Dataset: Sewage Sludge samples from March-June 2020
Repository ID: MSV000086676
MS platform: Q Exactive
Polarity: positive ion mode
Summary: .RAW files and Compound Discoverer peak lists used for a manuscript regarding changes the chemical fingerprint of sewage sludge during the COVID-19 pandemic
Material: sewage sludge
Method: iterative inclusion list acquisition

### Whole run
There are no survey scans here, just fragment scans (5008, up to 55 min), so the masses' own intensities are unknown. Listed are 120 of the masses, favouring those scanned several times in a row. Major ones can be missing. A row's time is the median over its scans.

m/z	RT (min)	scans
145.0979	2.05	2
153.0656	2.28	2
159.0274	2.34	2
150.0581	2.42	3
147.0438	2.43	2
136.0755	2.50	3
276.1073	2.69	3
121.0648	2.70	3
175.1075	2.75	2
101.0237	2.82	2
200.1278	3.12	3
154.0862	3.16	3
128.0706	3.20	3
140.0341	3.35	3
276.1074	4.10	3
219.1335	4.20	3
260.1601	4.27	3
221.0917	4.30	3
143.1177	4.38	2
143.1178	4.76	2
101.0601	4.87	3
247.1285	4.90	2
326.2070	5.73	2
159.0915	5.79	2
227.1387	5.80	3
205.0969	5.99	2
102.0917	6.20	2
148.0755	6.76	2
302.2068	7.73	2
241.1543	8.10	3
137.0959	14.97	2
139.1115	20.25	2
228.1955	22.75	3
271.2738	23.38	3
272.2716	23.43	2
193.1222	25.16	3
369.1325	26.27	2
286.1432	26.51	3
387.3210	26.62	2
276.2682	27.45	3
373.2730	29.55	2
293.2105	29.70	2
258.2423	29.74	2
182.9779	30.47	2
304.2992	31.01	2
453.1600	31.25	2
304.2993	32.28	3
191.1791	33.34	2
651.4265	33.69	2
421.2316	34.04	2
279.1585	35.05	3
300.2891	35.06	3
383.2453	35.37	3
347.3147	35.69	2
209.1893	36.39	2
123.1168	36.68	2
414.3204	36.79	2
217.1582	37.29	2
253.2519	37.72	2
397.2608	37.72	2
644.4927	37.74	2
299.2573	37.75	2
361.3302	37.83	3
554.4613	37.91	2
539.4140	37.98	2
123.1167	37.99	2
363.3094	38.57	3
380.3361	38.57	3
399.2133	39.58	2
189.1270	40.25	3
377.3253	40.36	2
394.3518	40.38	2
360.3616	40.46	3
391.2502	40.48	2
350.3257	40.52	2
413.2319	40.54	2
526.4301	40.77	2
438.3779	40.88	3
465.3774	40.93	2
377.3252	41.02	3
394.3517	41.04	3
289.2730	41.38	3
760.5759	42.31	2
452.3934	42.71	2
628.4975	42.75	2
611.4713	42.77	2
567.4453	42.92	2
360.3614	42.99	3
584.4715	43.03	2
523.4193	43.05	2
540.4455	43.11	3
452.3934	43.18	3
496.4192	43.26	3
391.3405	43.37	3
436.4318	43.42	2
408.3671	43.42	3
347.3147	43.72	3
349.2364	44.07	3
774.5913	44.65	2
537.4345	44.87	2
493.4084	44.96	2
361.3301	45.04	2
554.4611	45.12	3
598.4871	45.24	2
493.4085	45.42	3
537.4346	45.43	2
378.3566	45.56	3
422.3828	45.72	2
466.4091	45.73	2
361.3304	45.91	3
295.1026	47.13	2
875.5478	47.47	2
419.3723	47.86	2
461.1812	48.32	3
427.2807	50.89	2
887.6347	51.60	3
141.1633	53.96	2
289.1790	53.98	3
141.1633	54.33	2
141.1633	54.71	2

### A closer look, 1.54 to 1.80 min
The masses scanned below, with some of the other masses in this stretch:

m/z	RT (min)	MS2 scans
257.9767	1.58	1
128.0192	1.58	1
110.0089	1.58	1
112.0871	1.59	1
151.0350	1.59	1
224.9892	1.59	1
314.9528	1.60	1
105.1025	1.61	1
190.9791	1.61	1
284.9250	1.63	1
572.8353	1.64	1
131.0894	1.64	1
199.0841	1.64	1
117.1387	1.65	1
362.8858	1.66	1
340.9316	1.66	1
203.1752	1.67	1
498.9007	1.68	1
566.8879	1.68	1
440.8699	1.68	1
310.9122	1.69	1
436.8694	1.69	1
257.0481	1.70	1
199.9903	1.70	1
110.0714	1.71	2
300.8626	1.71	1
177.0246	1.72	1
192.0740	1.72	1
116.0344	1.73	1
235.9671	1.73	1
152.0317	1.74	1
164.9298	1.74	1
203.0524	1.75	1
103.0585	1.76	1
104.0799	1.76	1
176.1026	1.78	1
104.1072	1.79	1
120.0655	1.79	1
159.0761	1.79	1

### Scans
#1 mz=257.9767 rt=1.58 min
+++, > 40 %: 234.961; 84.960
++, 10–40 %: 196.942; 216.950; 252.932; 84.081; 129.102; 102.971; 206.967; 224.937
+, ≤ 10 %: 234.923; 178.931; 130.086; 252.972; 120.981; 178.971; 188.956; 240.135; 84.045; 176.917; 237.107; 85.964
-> Likely inorganic or metal-containing ion. (p = 0.80)

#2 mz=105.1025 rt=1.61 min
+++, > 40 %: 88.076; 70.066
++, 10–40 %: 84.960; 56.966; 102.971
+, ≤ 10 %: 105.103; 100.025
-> Likely formula C4H12N2O ([M+H]+, ion C4H13N2O+). (p = 0.95).
Peak assignments:
- 70.066 C4H8N+
- 88.076 C4H10NO+
- 105.103 C4H13N2O+ precursor
Structure candidates for C4H12N2O [M+H]+, most likely first:
- Aminoethylethanolamine, NCCNCCO 49%
- 3-(aminomethylamino)propan-1-ol, NCNCCCO 5%
- N-(2-amino-2-methylpropyl)hydroxylamine, CC(C)(N)CNO 4%
- something else 42%

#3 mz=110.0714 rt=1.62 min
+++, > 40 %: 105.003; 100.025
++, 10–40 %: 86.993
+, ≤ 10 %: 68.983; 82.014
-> Likely formula C5H7N3 ([M+H]+, ion C5H8N3+). Some main peaks are unassigned, so the spectrum may be mixed.

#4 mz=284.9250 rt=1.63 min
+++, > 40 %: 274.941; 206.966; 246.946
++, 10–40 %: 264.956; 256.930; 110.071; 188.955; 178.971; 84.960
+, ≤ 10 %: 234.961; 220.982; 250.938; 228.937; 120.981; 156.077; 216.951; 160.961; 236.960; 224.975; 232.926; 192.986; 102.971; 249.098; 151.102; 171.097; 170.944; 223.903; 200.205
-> Likely inorganic or metal-containing ion. (p = 0.80)

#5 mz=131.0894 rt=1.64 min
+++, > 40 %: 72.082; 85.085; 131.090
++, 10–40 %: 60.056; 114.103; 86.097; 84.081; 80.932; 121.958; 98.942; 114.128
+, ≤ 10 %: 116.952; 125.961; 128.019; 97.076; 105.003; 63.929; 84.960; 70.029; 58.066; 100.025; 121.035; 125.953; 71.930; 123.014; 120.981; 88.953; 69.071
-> Tentatively Pipecolic acid, O=C(O)C1CCCCN1 (C6H11NO2, [M+H]+). (p = 0.59) Likely class: Carboxylic acids and derivatives. The selected precursor is its M+1 isotope peak.

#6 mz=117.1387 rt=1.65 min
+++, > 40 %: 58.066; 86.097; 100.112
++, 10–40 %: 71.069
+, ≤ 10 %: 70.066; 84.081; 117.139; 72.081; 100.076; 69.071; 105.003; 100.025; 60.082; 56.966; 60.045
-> Ion formula C6H17N2+; adduct and structure open. (p = 1.00). Likely class: Organonitrogen compounds.
Peak assignments:
- 58.066 C3H8N+
- 72.081 C4H10N+
- 86.097 C5H12N+
- 100.112 C6H14N+
- 117.139 C6H17N2+ precursor

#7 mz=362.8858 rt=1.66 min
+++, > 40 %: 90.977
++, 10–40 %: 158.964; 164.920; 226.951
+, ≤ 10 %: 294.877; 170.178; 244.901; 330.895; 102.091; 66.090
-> Likely inorganic or metal-containing ion. (p = 0.80)

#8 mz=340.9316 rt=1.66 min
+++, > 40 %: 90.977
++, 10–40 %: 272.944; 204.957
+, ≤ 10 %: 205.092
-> Likely inorganic or metal-containing ion. (p = 0.80)

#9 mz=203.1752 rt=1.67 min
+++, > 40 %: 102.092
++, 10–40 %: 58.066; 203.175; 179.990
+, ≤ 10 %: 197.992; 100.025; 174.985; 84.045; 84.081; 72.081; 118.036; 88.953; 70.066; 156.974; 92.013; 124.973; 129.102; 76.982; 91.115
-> Tentative composition C10H23N2O2+. (p = 0.76).
Peak assignments:
- 58.066 C3H8N+
- 70.066 C4H8N+
- 72.081 C4H10N+
- 84.045 C4H6NO+
- 84.081 C5H10N+
- 102.092 C5H12NO+
- 203.175 C10H23N2O2+ precursor

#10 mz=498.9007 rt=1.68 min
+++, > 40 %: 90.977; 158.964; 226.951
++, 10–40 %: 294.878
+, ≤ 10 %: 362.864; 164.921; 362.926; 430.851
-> Likely salt cluster ion. (p = 0.80)

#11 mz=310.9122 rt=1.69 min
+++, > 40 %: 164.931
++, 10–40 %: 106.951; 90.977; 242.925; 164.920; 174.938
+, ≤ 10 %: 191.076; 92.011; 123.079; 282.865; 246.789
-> Likely inorganic or metal-containing ion. (p = 0.80)

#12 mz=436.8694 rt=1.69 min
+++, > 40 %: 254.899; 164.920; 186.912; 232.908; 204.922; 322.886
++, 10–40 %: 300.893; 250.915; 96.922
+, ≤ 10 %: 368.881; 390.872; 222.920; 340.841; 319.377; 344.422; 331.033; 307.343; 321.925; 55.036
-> Likely inorganic or metal-containing ion. (p = 0.80)

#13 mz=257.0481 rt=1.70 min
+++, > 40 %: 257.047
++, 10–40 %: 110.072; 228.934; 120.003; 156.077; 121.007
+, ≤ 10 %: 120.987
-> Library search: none. No confident formula.

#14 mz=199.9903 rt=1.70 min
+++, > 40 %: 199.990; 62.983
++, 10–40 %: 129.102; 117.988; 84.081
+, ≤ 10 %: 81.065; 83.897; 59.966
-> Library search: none. No confident formula.

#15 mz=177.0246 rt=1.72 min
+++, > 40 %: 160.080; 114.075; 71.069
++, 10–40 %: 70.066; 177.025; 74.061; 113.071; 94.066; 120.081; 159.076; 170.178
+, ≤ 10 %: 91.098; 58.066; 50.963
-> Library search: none. No confident formula.

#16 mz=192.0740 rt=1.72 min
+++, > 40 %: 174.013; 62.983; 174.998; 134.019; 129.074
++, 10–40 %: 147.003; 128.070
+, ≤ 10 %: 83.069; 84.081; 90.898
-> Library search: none. No confident formula. Low-mass fragments fit 128.070 C6H10NO2+, 84.081 C5H10N+.

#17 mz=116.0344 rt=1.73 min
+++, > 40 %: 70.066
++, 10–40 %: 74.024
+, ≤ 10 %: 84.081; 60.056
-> Tentative composition C4H6NO3+. Another ion of the same compound would help confirm this. Some main peaks are unassigned, so the spectrum may be mixed.

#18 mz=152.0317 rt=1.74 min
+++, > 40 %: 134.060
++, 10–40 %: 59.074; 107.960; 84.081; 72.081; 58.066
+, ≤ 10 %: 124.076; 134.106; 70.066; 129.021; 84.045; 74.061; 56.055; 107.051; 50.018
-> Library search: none. No confident formula. Low-mass fragments fit 84.045 C4H6NO+.

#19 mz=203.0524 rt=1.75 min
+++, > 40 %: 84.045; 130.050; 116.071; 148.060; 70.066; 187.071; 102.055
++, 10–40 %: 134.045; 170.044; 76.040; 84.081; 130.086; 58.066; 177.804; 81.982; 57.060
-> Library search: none. No confident formula. Low-mass fragments fit 130.050 C5H8NO3+.

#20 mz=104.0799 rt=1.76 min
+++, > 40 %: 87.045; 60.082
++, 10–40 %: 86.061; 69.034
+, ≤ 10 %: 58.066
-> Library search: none. No confident formula.

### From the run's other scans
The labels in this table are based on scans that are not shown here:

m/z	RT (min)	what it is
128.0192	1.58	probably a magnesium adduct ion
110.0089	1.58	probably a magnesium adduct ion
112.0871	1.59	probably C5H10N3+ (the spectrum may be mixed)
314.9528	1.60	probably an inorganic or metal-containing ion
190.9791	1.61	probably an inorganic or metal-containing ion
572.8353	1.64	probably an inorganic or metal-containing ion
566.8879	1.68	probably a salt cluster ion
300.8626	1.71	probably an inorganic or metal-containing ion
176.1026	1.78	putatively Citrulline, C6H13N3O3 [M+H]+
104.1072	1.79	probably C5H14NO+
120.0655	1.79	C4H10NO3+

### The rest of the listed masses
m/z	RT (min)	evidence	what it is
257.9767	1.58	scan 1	probably an inorganic or metal-containing ion
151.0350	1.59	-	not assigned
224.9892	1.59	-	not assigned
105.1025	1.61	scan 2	probably C4H12N2O [M+H]+
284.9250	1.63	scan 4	probably an inorganic or metal-containing ion
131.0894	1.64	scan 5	perhaps an isotope peak of C6H12NO2+
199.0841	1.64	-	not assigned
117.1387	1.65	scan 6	C6H17N2+
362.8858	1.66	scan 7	probably an inorganic or metal-containing ion
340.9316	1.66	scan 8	probably an inorganic or metal-containing ion
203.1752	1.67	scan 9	tentatively C10H23N2O2+
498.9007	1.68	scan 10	probably a salt cluster ion
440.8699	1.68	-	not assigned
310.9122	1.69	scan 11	probably an inorganic or metal-containing ion
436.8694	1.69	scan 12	probably an inorganic or metal-containing ion
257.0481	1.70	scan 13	not assigned
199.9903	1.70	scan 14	not assigned
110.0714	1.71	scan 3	probably C5H7N3 [M+H]+ (the spectrum may be mixed)
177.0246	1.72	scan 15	not assigned
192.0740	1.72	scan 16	not assigned
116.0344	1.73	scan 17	tentatively C4H6NO3+ (the spectrum may be mixed)
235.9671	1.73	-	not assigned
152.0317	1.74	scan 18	not assigned
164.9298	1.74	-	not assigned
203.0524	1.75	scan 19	not assigned
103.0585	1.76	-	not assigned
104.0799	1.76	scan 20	not assigned
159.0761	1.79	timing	probably [M+H-NH3]+ of the molecule that gives 176.1026 (putatively Citrulline)

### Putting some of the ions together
- At 1.78 min, 2 masses probably come from one molecule, putatively Citrulline (C6H13N3O3): 176.1026 [M+H]+ and 159.0761 [M+H-NH3]+.